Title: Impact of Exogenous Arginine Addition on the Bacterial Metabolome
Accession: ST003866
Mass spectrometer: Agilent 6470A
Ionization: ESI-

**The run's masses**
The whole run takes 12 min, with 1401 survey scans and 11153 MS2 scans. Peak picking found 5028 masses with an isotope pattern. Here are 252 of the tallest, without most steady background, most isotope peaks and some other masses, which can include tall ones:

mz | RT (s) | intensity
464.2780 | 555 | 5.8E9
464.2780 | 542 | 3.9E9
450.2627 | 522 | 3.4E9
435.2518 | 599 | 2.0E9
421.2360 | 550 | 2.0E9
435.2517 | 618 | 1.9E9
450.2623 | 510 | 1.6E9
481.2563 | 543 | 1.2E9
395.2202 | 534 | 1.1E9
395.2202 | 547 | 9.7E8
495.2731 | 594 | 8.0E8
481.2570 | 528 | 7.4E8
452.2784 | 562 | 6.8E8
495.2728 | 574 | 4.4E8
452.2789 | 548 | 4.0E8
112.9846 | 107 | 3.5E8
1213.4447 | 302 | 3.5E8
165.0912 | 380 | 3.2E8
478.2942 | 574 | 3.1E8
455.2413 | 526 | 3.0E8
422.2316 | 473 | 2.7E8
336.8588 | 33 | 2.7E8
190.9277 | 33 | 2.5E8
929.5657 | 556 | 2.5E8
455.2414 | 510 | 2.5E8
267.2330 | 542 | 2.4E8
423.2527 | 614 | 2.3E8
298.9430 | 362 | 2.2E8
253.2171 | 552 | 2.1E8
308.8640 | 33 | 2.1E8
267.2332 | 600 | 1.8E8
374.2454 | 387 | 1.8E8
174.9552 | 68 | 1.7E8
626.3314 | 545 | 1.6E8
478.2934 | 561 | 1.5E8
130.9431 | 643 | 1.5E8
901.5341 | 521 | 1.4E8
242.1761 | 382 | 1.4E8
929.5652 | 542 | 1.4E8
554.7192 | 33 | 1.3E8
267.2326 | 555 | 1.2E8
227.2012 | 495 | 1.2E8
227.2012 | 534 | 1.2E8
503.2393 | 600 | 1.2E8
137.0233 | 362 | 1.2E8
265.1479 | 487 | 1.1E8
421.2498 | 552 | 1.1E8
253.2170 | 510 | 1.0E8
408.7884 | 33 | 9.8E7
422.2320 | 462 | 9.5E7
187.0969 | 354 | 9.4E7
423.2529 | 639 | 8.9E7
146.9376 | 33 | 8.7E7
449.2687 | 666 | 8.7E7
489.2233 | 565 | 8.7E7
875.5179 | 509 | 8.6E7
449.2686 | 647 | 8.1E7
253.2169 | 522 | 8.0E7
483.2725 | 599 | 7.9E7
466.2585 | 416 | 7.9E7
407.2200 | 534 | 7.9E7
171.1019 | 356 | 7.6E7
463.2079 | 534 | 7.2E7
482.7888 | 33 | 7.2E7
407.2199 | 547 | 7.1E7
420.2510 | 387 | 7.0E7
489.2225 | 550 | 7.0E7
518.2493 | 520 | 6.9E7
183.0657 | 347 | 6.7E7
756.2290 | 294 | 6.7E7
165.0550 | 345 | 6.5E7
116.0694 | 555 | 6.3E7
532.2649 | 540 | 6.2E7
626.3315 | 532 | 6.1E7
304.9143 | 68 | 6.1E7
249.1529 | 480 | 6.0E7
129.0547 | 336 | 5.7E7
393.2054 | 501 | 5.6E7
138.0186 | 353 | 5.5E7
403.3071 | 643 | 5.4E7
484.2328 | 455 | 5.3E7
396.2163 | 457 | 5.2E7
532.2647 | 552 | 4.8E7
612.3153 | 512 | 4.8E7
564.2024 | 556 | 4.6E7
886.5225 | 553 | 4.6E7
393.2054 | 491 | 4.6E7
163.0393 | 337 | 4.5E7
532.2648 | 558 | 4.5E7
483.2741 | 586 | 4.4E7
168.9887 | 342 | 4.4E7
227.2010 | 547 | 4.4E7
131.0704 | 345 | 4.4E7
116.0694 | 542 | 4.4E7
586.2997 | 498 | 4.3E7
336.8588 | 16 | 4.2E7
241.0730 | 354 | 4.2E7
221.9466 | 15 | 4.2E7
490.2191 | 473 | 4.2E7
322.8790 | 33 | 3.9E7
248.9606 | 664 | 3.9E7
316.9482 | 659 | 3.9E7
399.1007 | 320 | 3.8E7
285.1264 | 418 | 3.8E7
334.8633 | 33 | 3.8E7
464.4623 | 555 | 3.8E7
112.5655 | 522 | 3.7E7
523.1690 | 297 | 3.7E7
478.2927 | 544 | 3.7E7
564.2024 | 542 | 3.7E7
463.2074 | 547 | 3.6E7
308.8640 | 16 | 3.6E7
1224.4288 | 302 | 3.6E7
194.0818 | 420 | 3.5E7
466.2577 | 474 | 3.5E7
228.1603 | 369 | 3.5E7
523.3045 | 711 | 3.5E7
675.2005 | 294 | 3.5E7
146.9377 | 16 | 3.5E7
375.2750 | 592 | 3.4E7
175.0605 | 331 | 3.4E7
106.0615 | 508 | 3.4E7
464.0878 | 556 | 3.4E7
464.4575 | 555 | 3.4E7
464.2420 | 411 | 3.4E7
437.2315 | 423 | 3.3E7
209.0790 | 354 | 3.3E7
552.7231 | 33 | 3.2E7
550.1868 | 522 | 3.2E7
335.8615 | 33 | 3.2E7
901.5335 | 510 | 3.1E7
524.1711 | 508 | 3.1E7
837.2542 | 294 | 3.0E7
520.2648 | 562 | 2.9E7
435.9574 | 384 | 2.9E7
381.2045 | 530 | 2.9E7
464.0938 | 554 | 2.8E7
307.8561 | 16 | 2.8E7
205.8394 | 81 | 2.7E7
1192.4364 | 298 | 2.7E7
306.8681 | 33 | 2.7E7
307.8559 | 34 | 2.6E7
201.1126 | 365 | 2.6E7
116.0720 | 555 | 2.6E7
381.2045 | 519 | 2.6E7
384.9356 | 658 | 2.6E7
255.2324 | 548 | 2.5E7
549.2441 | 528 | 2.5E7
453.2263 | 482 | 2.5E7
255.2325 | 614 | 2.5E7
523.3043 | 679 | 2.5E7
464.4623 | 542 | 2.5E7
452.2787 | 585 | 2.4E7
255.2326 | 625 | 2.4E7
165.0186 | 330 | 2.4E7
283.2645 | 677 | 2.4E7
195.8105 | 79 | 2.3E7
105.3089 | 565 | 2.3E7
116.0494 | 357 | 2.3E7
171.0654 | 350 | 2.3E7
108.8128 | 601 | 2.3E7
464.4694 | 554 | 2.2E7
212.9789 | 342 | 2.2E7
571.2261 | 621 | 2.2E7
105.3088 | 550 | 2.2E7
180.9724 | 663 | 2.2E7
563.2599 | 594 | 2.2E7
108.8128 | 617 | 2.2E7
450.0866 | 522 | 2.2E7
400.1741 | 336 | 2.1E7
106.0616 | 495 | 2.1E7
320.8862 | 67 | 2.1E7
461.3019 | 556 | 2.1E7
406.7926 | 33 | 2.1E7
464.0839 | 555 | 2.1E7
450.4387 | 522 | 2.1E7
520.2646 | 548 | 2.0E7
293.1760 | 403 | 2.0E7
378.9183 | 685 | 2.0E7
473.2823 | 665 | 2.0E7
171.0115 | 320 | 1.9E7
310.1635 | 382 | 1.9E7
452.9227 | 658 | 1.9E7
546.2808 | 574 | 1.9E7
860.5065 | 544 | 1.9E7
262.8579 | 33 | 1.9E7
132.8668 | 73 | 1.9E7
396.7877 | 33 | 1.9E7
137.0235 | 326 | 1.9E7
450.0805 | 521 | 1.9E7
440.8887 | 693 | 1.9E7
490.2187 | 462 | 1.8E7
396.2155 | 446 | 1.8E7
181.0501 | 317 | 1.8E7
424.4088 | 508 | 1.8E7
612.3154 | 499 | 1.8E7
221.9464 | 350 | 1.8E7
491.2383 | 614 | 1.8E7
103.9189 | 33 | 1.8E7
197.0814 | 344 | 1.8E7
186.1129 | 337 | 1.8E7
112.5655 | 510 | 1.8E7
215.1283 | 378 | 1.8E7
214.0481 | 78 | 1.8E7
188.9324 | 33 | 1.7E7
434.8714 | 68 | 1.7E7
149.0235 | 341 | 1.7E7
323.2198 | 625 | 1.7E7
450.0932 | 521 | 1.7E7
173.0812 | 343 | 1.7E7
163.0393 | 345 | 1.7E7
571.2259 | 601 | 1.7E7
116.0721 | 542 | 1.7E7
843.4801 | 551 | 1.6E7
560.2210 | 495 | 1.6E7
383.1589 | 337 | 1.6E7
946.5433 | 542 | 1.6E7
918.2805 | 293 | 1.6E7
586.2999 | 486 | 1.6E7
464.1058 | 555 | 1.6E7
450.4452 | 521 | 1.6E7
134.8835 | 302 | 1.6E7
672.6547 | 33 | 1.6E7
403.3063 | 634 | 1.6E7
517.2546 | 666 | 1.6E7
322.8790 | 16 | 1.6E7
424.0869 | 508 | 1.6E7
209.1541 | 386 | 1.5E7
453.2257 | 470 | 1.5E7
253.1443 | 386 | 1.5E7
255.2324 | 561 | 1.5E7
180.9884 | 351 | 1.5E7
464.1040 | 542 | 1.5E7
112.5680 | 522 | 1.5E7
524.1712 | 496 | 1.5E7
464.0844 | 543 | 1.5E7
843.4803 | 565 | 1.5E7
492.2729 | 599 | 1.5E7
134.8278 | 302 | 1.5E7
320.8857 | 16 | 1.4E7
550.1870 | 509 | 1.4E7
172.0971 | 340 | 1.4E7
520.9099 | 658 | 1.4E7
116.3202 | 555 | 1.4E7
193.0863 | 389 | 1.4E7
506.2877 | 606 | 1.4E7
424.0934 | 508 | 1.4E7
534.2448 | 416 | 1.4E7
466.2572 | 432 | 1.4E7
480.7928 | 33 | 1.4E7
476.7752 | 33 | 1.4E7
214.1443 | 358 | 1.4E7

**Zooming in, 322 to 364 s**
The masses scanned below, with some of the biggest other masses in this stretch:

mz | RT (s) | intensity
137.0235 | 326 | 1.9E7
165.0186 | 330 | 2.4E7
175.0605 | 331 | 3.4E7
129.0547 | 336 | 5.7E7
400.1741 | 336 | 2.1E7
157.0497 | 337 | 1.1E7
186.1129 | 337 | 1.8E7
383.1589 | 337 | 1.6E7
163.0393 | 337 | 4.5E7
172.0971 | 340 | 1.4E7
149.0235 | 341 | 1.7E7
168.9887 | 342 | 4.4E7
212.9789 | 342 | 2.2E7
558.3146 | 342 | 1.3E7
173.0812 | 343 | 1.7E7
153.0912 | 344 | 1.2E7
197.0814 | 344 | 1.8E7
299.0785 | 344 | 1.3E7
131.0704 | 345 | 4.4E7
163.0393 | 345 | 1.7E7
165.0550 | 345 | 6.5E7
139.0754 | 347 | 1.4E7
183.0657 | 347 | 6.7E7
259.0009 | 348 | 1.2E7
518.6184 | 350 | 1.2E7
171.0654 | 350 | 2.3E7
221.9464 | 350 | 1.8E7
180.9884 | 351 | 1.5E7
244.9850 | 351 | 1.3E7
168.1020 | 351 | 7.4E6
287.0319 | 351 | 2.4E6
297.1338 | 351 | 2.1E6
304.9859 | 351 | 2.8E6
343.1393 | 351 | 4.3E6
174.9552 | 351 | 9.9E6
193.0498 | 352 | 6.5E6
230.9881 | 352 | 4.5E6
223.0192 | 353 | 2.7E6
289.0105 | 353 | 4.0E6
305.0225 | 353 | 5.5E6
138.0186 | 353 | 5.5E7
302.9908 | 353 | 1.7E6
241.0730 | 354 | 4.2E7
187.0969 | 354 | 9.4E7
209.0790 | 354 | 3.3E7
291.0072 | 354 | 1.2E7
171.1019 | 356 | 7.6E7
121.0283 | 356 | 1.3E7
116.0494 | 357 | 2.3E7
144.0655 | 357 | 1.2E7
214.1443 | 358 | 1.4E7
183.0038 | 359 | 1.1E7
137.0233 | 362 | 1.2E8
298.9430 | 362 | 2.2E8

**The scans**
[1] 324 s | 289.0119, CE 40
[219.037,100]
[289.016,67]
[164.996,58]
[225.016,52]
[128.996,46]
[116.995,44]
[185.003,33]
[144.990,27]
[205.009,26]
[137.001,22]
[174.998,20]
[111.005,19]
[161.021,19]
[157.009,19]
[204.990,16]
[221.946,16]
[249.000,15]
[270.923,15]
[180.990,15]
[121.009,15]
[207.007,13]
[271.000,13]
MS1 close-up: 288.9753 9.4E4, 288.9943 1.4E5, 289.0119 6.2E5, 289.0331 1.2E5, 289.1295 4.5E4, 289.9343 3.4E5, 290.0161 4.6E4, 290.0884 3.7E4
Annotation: Mass differences fit H2O to 271.000. Candidate ion formulas, none certain: C10H10FN2O3S2- 0.60. Assuming C10H10FN2O3S2-: fragment formulas: 271.000 C10H8FN2O2S2-, 207.007 C6H8FN2OS2-, 185.003 C6H5N2O3S-, 164.996 C4H6FN2S2-, 137.001 C2H5N2O3S-. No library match.

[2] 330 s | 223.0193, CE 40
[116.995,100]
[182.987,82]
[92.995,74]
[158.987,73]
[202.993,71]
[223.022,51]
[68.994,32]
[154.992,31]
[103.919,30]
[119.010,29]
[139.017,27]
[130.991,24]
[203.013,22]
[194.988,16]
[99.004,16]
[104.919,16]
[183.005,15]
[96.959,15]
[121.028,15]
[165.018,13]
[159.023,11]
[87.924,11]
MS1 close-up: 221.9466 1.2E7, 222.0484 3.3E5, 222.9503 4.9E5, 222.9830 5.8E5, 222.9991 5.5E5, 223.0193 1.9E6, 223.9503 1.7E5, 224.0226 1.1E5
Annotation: Candidate ion formulas, none certain: C7H12O4PS- 0.39. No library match. The spectrum may be mixed.

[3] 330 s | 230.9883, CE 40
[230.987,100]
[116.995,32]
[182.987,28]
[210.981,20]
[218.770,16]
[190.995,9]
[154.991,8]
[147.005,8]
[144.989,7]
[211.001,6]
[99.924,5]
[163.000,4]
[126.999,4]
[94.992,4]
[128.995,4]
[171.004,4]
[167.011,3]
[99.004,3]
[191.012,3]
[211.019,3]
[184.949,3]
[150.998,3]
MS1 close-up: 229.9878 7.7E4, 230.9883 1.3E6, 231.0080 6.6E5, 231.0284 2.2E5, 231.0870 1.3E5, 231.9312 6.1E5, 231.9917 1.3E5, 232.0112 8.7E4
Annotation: Best ion formula, uncertain: C7HF6O2-. A better scan would help confirm this. Confidence 0.82.
Peak assignments:
230.987 C7HF6O2- (precursor)
210.981 C7F5O2-
154.991 C5F5-
116.995 C5F3-
99.004 C5HF2-

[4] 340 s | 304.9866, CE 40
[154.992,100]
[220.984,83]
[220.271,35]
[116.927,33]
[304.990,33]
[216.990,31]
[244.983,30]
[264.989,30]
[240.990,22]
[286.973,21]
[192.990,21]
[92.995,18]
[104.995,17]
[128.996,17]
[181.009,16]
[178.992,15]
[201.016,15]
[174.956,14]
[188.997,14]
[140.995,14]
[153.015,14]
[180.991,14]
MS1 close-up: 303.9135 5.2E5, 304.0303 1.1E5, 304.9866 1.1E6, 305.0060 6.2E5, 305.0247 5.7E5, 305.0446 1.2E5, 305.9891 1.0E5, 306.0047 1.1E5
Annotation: Best ion formula, uncertain: C7H4F6NaO5-. Another ion of the same compound would help confirm this. Confidence 0.85. The spectrum may be mixed.
Peak assignments:
286.973 C7H2F6NaO4-
244.983 C5H3F5NaO4-
240.990 C6H3F5NaO3-
192.990 C5H2F4NaO2-
153.015 C5H4F3O2-

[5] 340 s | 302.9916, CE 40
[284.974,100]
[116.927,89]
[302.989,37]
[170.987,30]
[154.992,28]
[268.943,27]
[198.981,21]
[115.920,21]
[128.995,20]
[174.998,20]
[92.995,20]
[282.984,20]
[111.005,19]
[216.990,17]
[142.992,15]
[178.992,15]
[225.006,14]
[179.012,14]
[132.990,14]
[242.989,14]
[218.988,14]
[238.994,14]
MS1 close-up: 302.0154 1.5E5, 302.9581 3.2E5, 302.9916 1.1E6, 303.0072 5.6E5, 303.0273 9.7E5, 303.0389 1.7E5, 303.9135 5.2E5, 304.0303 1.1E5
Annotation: No confident formula. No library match. The spectrum may be mixed.

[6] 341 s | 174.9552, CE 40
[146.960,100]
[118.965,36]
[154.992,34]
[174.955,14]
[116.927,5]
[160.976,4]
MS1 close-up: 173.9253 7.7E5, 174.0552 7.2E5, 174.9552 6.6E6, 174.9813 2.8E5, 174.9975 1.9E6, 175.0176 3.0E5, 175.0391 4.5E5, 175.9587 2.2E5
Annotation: Likely inorganic or metal-containing ion. Confidence 0.80.

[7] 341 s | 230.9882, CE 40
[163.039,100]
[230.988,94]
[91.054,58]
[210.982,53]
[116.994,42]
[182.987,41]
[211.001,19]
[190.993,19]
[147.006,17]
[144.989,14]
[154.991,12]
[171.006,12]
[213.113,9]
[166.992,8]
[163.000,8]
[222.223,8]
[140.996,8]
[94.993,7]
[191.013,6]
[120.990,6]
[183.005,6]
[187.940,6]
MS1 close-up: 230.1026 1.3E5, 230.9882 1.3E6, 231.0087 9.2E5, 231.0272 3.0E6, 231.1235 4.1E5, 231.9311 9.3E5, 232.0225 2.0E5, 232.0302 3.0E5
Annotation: Likely formula C7H2F6O2 ([M-H]-, ion C7HF6O2-). The spectrum may be mixed.

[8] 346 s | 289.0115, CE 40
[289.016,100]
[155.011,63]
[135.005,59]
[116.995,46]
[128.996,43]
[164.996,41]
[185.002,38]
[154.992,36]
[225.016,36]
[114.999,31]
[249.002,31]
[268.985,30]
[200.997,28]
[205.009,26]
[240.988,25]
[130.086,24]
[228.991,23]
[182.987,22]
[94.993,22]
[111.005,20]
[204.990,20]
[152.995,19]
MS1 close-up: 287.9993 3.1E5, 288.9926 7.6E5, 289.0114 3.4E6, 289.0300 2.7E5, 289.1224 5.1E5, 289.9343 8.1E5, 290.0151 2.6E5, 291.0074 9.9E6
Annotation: Mass differences fit C2H4O2 to 228.991. No confident formula. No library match.

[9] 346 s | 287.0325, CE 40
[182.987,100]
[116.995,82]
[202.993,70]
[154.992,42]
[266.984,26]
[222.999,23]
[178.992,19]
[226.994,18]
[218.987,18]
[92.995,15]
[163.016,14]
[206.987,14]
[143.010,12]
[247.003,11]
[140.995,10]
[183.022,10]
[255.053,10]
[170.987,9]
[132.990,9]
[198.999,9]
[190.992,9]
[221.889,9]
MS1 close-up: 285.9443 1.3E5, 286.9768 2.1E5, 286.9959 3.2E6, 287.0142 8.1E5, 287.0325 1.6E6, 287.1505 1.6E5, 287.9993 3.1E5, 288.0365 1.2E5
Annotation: Mass differences fit C5H8O4 to 154.992. Candidate ion formulas, none certain: C10H11N2O6S- 0.12. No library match. The spectrum may be mixed.

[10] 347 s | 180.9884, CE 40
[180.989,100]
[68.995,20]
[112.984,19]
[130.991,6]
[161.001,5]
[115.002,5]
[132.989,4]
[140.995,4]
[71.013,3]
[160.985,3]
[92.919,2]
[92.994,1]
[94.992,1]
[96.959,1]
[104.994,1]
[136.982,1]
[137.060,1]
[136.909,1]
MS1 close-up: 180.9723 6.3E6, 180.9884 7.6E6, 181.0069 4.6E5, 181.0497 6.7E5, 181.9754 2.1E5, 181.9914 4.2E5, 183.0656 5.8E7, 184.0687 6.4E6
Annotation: Best ion formula, uncertain: C4H6O6P-. This spectrum alone may not be enough to confirm it. The spectrum may be mixed.

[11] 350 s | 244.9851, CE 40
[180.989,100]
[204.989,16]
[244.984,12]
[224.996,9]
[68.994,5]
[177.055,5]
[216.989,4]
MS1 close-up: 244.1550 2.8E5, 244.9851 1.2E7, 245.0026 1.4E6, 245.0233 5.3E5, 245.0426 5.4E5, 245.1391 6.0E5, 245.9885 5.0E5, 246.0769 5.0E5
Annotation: Best ion formula, uncertain: C8F7O-. Another ion of the same compound would help confirm this.

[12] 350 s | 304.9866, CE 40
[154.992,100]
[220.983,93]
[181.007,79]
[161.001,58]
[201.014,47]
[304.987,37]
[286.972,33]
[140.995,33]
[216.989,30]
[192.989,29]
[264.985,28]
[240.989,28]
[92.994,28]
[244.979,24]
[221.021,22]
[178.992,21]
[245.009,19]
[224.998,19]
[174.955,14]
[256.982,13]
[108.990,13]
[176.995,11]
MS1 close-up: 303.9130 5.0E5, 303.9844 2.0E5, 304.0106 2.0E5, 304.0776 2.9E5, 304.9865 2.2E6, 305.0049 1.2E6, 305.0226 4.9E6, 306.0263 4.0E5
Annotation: Candidate ion formulas, none certain: C10H4F3N2O4S- 0.28. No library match. The spectrum may be mixed.

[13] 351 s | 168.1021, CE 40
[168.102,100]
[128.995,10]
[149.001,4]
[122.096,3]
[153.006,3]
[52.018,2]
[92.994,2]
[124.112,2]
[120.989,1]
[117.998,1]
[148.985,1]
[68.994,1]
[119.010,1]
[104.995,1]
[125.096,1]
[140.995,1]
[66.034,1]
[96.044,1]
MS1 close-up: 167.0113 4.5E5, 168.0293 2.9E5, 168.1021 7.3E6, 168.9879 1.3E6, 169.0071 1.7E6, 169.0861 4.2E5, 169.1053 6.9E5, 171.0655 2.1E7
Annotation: Best ion formula, uncertain: C9H14NO2-.

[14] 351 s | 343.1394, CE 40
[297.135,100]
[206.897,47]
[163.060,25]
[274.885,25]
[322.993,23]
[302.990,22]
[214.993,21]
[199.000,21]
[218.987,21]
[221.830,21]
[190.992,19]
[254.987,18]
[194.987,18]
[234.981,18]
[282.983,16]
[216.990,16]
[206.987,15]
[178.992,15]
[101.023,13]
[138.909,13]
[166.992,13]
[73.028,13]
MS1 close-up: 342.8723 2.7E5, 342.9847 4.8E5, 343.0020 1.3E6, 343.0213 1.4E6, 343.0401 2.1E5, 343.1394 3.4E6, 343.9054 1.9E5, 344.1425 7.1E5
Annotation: Ion formula C16H23O8-; adduct and structure open. Some main peaks are unassigned, so the spectrum may be mixed. The spectrum may be mixed.

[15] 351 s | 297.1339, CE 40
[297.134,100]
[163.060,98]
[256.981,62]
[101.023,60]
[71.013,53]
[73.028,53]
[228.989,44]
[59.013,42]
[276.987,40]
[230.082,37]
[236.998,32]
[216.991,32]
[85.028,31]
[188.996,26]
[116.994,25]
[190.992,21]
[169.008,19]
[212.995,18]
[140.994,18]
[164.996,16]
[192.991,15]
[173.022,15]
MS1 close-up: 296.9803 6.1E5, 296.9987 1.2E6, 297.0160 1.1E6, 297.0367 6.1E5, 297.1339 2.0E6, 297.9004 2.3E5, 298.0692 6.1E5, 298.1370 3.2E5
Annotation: Likely formula C15H22O6 ([M-H]-, ion C15H21O6-). The spectrum may be mixed.

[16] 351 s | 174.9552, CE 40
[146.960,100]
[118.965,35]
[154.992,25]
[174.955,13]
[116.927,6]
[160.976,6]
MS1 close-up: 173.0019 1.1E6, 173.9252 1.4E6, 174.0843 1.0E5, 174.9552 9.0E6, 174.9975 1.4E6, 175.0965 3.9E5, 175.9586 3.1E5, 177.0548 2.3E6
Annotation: Likely inorganic or metal-containing ion. Confidence 0.80.

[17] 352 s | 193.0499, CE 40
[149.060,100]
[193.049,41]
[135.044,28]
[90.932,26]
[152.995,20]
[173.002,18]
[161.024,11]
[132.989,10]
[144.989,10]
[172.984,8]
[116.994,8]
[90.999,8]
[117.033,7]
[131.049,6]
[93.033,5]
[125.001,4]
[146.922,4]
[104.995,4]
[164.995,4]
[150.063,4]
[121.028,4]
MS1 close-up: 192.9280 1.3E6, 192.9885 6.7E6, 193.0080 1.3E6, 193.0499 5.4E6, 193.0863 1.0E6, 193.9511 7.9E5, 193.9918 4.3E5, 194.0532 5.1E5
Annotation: Ion formula C8H10NaO4-; adduct and structure open. Another ion of the same compound would help confirm this. The spectrum may be mixed.

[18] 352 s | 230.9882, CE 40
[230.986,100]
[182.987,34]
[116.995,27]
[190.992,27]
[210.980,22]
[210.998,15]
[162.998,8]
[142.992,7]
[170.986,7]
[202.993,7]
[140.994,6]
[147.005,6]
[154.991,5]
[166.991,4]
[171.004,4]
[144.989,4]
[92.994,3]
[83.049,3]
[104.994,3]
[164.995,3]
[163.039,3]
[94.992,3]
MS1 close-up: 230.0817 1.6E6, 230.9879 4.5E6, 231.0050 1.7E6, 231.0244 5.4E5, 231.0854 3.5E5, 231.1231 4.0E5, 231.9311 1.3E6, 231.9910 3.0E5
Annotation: Likely formula C7H2F6O2 ([M-H]-, ion C7HF6O2-). A better scan would help confirm this. Confidence 0.78.
Peak assignments:
230.986 C7HF6O2- (precursor)
210.980 C7F5O2-
202.993 C6HF6O-
170.986 C5F5O-
166.991 C6F5-
164.995 C6HF4O-
154.991 C5F5-
142.992 C4F5-
116.995 C5F3-
104.994 C4F3-
92.994 C3F3-

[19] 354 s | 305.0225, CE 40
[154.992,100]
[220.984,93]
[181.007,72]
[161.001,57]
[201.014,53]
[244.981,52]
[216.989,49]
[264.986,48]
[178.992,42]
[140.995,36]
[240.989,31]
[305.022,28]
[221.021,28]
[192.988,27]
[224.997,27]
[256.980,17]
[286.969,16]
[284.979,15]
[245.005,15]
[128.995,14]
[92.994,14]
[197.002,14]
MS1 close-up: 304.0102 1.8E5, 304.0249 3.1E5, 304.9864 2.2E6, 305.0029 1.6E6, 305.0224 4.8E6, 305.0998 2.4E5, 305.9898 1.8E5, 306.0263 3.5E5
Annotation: No confident formula. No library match.

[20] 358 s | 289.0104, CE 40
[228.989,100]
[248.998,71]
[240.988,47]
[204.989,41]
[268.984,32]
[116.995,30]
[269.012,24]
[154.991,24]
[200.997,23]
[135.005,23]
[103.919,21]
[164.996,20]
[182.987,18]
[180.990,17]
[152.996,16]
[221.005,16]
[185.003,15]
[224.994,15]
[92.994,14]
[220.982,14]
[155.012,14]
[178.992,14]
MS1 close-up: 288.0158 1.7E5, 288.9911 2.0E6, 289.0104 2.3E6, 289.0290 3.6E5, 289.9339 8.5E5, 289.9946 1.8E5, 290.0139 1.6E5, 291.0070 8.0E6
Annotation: Mass differences fit C2H4O2 to 228.989. No confident formula. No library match. The spectrum may be mixed.

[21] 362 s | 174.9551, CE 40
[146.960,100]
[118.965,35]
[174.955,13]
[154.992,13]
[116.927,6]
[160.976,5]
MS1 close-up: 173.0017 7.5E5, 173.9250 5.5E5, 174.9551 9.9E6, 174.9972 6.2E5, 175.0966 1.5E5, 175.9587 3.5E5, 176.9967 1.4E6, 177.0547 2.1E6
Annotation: Likely inorganic or metal-containing ion. Confidence 0.80.

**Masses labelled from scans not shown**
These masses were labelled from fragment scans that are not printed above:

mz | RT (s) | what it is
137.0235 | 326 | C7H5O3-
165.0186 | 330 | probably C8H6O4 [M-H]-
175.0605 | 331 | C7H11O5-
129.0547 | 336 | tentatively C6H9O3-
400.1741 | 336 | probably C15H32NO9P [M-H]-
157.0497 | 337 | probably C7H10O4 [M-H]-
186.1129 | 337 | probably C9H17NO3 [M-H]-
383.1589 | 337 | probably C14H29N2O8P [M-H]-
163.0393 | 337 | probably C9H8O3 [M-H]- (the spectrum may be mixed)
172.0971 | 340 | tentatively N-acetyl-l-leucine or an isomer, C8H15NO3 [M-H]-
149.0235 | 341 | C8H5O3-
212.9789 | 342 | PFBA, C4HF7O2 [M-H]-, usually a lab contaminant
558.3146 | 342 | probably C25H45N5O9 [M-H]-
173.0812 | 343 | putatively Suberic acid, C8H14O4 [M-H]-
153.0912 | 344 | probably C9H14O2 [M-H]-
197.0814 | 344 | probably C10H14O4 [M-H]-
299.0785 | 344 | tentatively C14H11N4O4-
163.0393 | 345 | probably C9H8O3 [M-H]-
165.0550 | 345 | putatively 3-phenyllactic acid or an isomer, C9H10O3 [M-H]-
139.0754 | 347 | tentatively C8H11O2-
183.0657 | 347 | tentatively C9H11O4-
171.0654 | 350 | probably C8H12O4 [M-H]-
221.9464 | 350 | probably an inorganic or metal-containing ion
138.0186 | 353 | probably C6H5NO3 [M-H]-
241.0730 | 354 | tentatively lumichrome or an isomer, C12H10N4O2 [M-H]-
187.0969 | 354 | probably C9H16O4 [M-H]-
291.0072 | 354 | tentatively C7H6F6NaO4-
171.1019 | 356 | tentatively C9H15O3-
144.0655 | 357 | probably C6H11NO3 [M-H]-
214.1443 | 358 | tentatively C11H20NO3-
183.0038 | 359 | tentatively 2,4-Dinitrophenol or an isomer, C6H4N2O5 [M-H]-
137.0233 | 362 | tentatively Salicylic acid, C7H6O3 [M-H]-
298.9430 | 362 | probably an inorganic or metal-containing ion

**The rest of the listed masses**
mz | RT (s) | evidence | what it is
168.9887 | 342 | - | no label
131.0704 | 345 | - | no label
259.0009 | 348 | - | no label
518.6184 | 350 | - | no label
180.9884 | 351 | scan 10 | tentatively C4H6O6P- (the spectrum may be mixed)
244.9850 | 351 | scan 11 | tentatively C8F7O-
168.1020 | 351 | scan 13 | tentatively C9H14NO2-
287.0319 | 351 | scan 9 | no label
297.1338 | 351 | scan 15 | probably C15H22O6 [M-H]- (the spectrum may be mixed)
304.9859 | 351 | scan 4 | tentatively C7H4F6NaO5- (the spectrum may be mixed)
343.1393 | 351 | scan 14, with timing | probably [M+HCOO]- of the molecule that gives 297.1338 (C15H22O6)
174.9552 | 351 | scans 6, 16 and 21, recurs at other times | probably an inorganic or metal-containing ion (perhaps background, or a peak's tail)
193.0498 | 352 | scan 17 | probably C8H10NaO4- (the spectrum may be mixed)
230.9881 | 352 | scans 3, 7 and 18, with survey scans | probably an isotope peak of 228.9893, and not the ion that its scan alone suggests
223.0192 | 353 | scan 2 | no label
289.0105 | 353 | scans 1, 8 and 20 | no label
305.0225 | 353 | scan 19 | no label
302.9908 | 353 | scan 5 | no label
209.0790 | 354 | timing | probably [M+Na-2H]- of the molecule that gives 187.0969 (C9H16O4)
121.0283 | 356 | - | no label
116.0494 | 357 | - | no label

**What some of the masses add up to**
- At 351 s, 2 masses probably come from one molecule, C15H22O6: 297.1338 [M-H]- and 343.1393 [M+HCOO]-.
- At 354 s, 2 masses probably come from one molecule, C9H16O4: 187.0969 [M-H]- and 209.0790 [M+Na-2H]-.